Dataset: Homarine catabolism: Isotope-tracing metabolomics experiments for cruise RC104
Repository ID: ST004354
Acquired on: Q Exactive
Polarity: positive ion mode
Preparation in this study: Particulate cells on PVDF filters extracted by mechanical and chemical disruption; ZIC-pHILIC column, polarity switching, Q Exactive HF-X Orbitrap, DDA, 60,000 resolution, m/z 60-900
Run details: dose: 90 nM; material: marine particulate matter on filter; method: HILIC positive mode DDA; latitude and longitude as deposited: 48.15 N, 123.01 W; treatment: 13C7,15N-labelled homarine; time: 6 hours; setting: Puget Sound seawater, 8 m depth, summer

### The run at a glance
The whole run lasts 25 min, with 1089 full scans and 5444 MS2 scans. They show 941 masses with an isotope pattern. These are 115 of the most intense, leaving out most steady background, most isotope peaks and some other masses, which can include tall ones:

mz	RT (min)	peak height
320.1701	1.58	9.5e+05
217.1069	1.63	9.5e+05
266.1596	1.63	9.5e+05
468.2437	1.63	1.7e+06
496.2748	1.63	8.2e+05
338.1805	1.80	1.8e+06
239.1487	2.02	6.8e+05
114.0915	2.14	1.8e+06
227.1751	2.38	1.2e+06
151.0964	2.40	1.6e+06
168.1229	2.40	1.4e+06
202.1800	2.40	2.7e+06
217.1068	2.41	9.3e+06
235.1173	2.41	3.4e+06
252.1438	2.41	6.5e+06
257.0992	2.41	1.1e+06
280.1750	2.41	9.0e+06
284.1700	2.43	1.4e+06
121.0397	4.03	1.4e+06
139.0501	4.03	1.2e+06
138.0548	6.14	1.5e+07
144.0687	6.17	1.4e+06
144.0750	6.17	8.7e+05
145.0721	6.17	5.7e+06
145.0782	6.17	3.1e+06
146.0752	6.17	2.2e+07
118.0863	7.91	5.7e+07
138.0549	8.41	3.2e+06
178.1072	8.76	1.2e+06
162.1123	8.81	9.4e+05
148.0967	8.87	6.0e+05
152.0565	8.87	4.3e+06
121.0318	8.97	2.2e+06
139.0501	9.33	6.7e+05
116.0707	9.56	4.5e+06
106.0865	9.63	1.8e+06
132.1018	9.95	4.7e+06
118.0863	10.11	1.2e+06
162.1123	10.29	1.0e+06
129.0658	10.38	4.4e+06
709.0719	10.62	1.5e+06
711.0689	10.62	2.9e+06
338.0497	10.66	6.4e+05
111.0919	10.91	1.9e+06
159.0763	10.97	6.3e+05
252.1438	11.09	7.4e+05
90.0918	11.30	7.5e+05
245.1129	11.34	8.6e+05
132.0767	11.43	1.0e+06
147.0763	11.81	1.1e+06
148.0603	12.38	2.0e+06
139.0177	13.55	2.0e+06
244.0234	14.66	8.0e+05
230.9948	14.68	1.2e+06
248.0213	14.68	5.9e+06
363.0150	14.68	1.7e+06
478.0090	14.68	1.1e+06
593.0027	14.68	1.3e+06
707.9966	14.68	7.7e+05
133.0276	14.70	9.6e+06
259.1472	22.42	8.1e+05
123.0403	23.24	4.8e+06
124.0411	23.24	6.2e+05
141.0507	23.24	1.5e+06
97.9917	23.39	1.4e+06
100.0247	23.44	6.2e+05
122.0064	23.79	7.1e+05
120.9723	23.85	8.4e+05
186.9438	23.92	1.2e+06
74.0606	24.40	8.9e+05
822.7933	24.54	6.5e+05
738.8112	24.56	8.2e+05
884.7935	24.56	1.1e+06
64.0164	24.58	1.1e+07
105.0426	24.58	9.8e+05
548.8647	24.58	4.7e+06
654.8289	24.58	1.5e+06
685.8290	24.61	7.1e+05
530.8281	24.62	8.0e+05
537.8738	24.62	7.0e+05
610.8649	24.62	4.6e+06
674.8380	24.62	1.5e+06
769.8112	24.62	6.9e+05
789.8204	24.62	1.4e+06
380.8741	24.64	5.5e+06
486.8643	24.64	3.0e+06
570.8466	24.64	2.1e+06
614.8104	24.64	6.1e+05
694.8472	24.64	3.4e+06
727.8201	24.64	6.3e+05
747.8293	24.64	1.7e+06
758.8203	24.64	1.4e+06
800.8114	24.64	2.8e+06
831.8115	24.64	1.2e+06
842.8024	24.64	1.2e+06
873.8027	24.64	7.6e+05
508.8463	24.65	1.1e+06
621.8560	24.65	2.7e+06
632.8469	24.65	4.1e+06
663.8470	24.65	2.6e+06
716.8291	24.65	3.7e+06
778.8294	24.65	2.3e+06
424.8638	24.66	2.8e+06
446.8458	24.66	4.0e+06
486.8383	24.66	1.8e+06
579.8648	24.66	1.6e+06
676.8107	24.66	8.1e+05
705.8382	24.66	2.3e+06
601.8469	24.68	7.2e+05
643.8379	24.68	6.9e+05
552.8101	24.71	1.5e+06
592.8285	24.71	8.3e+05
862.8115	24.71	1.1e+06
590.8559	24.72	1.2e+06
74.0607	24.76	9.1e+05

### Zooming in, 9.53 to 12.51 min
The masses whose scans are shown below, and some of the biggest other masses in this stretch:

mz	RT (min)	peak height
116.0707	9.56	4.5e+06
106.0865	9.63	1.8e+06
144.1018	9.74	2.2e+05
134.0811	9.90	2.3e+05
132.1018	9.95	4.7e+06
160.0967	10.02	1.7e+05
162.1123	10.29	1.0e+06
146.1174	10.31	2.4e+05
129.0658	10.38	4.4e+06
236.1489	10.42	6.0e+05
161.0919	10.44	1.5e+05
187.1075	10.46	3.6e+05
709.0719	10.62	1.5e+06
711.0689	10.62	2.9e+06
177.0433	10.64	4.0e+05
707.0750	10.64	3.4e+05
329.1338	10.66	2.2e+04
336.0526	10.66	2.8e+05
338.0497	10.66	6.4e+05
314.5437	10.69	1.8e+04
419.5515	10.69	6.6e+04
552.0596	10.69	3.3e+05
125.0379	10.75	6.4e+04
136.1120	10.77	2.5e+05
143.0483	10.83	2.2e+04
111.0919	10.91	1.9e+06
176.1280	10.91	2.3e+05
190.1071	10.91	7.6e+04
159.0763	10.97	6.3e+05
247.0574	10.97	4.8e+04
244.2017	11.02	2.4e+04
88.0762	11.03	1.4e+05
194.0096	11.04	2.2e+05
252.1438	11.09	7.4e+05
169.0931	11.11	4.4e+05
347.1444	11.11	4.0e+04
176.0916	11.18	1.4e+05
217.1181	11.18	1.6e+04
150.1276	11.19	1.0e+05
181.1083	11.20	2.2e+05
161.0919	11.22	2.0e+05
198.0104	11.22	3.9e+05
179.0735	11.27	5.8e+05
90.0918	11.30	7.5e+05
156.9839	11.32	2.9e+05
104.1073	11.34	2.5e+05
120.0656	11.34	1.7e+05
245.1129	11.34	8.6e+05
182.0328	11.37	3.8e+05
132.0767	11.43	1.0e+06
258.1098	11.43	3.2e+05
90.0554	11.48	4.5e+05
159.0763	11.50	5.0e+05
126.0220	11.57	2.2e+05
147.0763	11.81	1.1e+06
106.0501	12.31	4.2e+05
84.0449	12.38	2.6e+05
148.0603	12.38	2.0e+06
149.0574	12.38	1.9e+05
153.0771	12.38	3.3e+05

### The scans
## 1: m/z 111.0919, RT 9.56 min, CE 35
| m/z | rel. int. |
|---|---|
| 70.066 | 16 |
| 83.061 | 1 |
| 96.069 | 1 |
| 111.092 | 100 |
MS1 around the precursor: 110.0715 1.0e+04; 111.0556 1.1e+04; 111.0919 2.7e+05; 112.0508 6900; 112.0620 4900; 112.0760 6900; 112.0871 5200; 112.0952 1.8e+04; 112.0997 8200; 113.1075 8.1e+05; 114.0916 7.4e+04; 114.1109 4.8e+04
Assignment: Ion formula C6H11N2+; adduct and structure open. Estimated probability 0.99.
Peak assignments: 70.066 C4H8N+; 111.092 precursor

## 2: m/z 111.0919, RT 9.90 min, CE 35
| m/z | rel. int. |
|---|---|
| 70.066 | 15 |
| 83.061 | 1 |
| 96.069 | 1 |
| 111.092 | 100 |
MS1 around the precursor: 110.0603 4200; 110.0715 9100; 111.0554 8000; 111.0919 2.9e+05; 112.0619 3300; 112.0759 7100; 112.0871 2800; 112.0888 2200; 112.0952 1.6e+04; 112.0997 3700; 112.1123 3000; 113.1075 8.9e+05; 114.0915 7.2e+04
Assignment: Ion formula C6H11N2+; adduct and structure open. Estimated probability 0.99.
Peak assignments: 70.066 C4H8N+; 83.061 C4H7N2+; 111.092 precursor

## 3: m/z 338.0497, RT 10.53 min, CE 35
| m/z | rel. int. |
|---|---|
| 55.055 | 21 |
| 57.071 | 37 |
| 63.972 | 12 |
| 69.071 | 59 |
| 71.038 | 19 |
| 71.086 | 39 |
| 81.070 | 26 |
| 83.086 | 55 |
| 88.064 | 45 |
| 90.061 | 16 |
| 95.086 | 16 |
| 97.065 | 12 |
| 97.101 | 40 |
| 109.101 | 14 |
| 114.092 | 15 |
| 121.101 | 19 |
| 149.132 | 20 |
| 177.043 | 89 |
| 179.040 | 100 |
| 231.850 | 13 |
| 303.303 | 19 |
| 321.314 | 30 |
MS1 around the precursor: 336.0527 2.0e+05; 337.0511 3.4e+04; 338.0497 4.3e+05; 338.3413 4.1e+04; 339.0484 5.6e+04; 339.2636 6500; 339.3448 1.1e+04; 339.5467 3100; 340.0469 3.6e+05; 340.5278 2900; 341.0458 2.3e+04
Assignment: Small ions: 121.101 C9H13+, 114.092 C6H12NO+, 109.101 C8H13+, 97.101 C7H13+, 97.065 C6H9O+, 95.086 C7H11+, 83.086 C6H11+, 81.070 C6H9+, 71.086 C5H11+.

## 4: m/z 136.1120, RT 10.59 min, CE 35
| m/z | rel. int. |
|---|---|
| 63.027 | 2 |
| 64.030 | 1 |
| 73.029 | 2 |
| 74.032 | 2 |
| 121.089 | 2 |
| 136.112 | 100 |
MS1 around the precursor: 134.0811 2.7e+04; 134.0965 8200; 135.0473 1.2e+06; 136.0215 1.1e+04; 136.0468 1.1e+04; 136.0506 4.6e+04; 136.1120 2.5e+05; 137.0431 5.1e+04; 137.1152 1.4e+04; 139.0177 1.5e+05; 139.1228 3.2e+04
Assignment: Ion formula C9H14N+; adduct and structure open.

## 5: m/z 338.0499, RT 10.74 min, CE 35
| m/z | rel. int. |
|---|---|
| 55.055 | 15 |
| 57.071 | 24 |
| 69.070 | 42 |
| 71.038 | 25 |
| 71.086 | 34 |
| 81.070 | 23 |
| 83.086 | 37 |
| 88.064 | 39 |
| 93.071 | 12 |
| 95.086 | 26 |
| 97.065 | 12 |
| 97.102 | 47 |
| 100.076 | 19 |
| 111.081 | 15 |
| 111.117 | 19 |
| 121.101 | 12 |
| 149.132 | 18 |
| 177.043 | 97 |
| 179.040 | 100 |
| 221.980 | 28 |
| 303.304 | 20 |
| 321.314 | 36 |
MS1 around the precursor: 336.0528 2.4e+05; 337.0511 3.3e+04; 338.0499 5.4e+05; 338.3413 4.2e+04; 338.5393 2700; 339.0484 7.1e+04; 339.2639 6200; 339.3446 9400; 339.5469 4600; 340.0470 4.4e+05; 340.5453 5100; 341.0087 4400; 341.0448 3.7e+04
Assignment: Small ions: 121.101 C9H13+, 111.117 C8H15+, 111.081 C7H11O+, 100.076 C5H10NO+, 97.102 C7H13+, 97.065 C6H9O+, 95.086 C7H11+, 93.071 C7H9+, 83.086 C6H11+, 81.070 C6H9+, 71.086 C5H11+, 69.070 C5H9+.

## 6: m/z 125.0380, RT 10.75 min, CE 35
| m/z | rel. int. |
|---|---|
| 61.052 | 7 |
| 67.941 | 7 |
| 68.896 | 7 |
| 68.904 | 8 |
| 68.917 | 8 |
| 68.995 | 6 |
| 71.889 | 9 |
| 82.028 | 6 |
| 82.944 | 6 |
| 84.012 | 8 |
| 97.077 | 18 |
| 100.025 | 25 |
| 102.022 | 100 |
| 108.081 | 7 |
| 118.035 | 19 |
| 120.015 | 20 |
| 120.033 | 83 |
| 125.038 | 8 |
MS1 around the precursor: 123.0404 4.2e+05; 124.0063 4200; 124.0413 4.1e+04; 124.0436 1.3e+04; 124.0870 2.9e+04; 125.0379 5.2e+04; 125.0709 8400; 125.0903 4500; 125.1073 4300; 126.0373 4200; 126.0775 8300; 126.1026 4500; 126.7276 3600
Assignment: No annotation.

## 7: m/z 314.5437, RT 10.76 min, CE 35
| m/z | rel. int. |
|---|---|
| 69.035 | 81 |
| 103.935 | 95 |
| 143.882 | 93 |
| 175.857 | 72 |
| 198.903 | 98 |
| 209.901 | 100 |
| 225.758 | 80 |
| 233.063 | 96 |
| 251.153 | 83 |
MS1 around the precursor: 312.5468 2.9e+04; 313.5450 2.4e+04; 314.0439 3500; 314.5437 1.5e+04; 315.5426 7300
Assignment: Likely inorganic or metal-containing ion. Estimated probability 0.65.

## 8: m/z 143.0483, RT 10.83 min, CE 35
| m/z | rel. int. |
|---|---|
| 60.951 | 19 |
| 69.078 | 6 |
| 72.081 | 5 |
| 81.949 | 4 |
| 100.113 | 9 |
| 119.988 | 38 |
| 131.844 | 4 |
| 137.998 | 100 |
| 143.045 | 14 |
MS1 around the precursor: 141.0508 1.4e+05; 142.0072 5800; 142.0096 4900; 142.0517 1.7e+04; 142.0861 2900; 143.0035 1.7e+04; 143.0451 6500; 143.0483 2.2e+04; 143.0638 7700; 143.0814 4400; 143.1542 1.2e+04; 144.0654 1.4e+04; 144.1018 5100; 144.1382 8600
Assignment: Ion formula probably C2H11N2O3S+. Another ion of the same compound would help confirm this. Some main peaks are unassigned, so the spectrum may be mixed. The spectrum may be mixed.

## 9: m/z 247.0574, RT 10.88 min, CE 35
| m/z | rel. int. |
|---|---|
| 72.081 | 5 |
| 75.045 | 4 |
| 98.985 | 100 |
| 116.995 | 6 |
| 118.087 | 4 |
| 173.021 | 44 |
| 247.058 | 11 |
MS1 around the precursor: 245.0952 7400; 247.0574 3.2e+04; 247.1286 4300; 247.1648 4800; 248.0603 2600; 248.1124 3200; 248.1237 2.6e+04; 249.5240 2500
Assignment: Likely glycero-3-phospho-(1'-glycerol), O=P(O)(OCC(O)CO)OCC(O)CO (C6H15O8P, [M+H]+). Estimated probability 0.72.
Peak assignments: 75.045 C3H7O2+; 98.985 H4O4P+; 173.021 C3H10O6P+; 247.058 precursor
Chance of each structure for C6H15O8P [M+H]+: glycero-3-phospho-(1'-glycerol), O=P(O)(OCC(O)CO)OCC(O)CO 72%; O=P(O)(OCC(O)CO)OC(CO)CO 4%; none of these 24%

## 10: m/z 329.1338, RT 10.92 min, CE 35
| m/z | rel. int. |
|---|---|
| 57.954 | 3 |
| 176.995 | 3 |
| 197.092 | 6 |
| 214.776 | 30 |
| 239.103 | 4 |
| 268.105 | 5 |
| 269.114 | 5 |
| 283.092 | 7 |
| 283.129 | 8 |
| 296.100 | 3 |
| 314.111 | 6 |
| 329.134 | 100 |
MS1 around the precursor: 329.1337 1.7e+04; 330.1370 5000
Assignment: Ion formula C14H21N2O7+; adduct and structure open. A better scan would help confirm this.

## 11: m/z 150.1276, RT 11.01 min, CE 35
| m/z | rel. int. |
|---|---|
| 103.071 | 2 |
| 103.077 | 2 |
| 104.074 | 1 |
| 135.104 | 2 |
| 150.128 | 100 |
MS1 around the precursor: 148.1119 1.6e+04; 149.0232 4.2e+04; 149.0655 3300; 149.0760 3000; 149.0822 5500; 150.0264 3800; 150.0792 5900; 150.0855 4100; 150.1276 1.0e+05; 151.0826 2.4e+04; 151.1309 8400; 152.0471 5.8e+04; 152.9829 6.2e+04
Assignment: Ion formula probably C10H16N+.

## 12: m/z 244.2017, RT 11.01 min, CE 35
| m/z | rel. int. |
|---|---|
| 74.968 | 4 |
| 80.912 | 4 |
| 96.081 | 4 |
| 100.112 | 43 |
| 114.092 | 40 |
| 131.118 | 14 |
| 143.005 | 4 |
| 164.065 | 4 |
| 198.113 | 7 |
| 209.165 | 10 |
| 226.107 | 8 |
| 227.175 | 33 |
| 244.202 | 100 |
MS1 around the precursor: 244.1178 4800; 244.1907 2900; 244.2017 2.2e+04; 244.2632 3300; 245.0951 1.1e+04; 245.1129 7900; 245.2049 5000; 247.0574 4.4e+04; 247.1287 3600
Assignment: Ion formula C12H26N3O2+; adduct and structure open. Estimated probability 1.00.
Peak assignments: 96.081 C6H10N+; 100.112 C6H14N+; 114.092 C6H12NO+; 131.118 C6H15N2O+; 209.165 C12H21N2O+; 227.175 C12H23N2O2+; 244.202 precursor

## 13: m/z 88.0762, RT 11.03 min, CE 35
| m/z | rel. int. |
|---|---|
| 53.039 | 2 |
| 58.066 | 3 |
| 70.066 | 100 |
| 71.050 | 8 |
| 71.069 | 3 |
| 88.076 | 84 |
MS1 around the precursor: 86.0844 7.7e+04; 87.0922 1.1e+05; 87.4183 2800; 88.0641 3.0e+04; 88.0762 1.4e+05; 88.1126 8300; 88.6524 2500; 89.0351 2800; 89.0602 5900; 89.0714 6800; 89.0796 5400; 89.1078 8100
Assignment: Precursor loses H2O to 70.066. Small ions: 71.050 C4H7O+.

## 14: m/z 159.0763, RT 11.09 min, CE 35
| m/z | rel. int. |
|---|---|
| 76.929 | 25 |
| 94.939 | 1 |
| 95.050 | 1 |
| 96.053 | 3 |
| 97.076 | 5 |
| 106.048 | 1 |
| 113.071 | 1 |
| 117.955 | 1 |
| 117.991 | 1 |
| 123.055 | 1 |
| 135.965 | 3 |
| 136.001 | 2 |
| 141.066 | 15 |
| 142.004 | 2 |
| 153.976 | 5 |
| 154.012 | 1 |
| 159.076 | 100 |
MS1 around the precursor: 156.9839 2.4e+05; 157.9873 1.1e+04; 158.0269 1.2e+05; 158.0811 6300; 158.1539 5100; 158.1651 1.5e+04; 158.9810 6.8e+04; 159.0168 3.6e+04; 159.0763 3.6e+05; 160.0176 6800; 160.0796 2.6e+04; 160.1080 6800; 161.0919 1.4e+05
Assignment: Ion formula probably C6H11N2O3+.

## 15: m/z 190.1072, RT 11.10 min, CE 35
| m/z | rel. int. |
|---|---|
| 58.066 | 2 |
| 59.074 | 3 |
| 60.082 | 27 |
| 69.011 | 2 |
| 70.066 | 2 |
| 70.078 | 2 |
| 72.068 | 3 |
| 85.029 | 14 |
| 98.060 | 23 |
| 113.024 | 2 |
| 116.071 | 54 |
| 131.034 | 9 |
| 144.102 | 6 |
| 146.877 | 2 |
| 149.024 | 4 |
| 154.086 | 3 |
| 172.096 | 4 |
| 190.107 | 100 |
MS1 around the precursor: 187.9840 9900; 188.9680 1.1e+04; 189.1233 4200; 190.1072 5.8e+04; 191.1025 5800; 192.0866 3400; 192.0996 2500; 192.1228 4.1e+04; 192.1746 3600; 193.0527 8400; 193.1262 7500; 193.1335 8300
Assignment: Ion formula C8H16NO4+; adduct and structure open. Estimated probability 0.99.
Peak assignments: 60.082 C3H10N+; 85.029 C4H5O2+; 98.060 C5H8NO+; 113.024 C5H5O3+; 116.071 C5H10NO2+; 131.034 C5H7O4+; 144.102 C7H14NO2+; 154.086 C8H12NO2+; 172.096 C8H14NO3+; 190.107 precursor

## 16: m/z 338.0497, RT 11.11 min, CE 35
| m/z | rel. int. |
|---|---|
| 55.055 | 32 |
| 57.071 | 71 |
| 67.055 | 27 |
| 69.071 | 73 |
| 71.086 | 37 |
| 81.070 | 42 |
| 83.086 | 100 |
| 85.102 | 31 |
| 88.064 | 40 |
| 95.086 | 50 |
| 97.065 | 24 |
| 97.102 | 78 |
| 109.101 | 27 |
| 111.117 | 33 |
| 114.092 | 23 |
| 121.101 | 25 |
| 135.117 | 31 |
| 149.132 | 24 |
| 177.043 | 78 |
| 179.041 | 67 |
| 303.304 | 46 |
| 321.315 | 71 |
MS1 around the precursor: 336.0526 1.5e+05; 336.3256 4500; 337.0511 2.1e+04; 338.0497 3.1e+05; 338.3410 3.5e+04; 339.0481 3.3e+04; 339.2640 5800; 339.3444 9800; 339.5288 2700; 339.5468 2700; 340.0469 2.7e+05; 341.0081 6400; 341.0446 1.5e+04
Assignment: Small ions: 135.117 C10H15+, 121.101 C9H13+, 114.092 C6H12NO+, 111.117 C8H15+, 109.101 C8H13+, 97.102 C7H13+, 97.065 C6H9O+, 95.086 C7H11+, 85.102 C6H13+, 83.086 C6H11+, 81.070 C6H9+, 71.086 C5H11+, 67.055 C5H7+.

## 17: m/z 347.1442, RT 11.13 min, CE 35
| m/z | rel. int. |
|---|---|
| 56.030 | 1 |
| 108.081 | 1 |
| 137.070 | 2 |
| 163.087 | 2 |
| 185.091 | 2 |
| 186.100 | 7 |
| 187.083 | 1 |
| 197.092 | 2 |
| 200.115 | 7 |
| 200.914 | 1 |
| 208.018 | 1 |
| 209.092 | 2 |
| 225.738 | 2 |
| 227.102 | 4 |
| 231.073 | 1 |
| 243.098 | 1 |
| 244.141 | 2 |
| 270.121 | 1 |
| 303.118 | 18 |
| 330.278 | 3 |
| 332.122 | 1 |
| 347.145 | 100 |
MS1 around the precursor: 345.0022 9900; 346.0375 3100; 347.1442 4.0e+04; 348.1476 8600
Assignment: Likely Porphyra-334, COC1=C(NC(C(=O)O)C(C)O)CC(O)(CO)CC1=NCC(=O)O (C14H22N2O8, [M+H]+). Estimated probability 0.75.
Peak assignments: 108.081 C7H10N+; 137.070 C7H9N2O+; 163.087 C9H11N2O+; 209.092 C10H13N2O3+; 227.102 C10H15N2O4+; 243.098 C10H15N2O5+ (*NC1=C(OC)C(=NCC(=O)O)CC(O)(CO)C1); 303.118 C12H19N2O7+; 347.145 precursor
Chance of each structure for C14H22N2O8 [M+H]+: Porphyra-334, COC1=C(NC(C(=O)O)C(C)O)CC(O)(CO)CC1=NCC(=O)O 75%; none of these 25%

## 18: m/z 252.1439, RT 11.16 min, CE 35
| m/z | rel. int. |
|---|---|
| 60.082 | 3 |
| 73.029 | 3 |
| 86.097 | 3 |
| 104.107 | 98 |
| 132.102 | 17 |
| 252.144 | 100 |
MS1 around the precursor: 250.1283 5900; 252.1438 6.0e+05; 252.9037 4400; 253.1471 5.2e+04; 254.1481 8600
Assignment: Ion formula probably C10H22NO6+. Estimated probability 0.80.
Peak assignments: 104.107 C5H14NO+; 132.102 C6H14NO2+; 252.144 precursor

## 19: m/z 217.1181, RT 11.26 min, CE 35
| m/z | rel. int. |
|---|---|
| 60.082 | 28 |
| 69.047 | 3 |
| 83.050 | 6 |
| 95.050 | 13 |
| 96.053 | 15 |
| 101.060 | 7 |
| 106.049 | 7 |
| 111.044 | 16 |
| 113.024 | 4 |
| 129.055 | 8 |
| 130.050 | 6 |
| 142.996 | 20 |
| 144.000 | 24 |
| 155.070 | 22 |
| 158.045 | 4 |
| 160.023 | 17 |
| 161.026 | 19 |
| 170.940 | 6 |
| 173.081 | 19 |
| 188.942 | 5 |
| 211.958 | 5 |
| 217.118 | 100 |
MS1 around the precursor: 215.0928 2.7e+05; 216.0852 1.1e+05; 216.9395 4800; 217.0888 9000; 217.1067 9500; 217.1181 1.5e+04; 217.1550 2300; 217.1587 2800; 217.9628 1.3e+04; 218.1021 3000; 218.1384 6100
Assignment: Ion formula probably C9H17N2O4+. Estimated probability 0.51. The spectrum may be mixed.
Peak assignments: 60.082 C3H10N+; 83.050 C5H7O+; 95.050 C6H7O+; 101.060 C5H9O2+; 111.044 C6H7O2+; 113.024 C5H5O3+; 129.055 C6H9O3+; 130.050 C5H8NO3+; 155.070 C8H11O3+; 158.045 C6H8NO4+; 173.081 C8H13O4+; 217.118 precursor

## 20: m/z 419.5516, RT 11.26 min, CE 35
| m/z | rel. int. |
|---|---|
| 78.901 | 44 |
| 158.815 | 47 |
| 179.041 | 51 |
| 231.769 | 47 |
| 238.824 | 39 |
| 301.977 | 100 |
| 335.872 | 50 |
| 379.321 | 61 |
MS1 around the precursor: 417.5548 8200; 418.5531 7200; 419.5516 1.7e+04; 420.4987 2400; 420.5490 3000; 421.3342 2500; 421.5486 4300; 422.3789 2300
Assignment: Likely inorganic or metal-containing ion. Estimated probability 0.65.

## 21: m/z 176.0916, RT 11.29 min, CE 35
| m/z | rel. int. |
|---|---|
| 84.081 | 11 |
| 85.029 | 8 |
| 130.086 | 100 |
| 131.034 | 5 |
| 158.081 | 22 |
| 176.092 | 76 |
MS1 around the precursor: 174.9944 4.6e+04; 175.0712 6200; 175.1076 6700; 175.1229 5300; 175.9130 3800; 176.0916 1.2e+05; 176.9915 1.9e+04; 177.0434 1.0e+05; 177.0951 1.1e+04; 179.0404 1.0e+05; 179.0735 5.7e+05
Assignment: Ion C7H14NO4+, likely [M+H]+ of C7H13NO4; structure open. Estimated probability 0.99.
Peak assignments: 84.081 C5H10N+; 85.029 C4H5O2+; 130.086 C6H12NO2+; 131.034 C5H7O4+; 158.081 C7H12NO3+; 176.092 precursor
Chance of each structure for C7H13NO4 [M+H]+: 2-(dimethylamino)pentanedioic acid, CN(C)C(CCC(=O)O)C(=O)O 19%; 2-(ethylamino)pentanedioic acid, CCNC(CCC(=O)O)C(=O)O 3%; none of these 78%

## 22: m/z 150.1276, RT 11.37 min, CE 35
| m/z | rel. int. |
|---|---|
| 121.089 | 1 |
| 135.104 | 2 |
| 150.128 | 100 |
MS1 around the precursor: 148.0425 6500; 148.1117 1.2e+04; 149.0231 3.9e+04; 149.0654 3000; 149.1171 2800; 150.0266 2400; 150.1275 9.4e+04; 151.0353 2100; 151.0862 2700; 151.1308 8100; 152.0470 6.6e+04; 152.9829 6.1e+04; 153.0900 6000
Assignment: Ion formula C10H16N+; adduct and structure open. Estimated probability 1.00.
Peak assignments: 121.089 C8H11N+•; 135.104 C9H13N+•; 150.128 precursor

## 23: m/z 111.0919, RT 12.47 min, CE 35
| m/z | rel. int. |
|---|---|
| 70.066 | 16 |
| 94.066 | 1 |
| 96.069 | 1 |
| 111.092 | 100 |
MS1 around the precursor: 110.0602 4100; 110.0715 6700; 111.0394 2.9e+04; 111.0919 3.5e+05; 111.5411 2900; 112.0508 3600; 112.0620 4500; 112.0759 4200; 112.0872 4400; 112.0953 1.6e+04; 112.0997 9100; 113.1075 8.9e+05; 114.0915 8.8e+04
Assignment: Ion formula C6H11N2+; adduct and structure open. Estimated probability 0.99.
Peak assignments: 70.066 C4H8N+; 111.092 precursor

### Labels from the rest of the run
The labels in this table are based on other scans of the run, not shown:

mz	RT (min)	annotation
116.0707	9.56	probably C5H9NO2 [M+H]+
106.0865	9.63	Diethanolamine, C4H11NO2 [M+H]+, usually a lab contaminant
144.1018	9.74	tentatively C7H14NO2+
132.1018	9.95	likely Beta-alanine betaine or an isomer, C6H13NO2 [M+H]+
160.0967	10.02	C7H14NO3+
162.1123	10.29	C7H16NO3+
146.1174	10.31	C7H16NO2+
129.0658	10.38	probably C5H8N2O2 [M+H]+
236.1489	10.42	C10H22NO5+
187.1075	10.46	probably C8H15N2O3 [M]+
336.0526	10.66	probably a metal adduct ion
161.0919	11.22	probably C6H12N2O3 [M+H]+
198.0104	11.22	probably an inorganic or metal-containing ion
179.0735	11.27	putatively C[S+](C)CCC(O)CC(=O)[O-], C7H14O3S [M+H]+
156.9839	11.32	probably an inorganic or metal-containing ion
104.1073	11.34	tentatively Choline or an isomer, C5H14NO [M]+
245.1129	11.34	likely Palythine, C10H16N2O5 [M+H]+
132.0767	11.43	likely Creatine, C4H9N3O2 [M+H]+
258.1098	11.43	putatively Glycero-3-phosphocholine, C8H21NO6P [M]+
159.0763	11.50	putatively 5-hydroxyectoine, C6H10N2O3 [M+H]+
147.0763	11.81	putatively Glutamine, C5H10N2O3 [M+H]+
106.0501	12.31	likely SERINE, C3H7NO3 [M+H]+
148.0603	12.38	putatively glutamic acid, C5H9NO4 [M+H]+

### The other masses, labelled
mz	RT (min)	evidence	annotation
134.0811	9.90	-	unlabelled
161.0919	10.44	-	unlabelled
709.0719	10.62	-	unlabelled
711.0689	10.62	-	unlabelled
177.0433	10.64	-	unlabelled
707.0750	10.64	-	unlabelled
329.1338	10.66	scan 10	probably C14H21N2O7+
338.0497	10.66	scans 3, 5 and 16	unlabelled
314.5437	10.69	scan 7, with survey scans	probably an isotope peak of 312.5466
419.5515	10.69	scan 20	probably an inorganic or metal-containing ion
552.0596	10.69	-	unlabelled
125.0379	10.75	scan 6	unlabelled
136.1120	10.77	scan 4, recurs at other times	probably C9H14N+ (perhaps background, or a peak's tail)
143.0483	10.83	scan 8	tentatively C2H11N2O3S+ (the spectrum may be mixed)
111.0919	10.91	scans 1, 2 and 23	C6H11N2+
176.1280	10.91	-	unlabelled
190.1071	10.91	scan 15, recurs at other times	C8H16NO4+ (perhaps background, or a peak's tail)
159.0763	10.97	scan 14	tentatively C6H11N2O3+
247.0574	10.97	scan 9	likely glycero-3-phospho-(1'-glycerol), C6H15O8P [M+H]+
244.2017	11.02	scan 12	C12H26N3O2+
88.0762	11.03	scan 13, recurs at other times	unlabelled (perhaps background, or a peak's tail)
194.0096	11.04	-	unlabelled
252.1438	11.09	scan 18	tentatively C10H22NO6+
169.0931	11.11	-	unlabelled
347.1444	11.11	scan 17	likely Porphyra-334, C14H22N2O8 [M+H]+
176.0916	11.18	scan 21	probably C7H13NO4 [M+H]+
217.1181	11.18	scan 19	tentatively C9H17N2O4+ (the spectrum may be mixed)
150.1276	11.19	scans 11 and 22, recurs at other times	tentatively C10H16N+ (perhaps background, or a peak's tail)
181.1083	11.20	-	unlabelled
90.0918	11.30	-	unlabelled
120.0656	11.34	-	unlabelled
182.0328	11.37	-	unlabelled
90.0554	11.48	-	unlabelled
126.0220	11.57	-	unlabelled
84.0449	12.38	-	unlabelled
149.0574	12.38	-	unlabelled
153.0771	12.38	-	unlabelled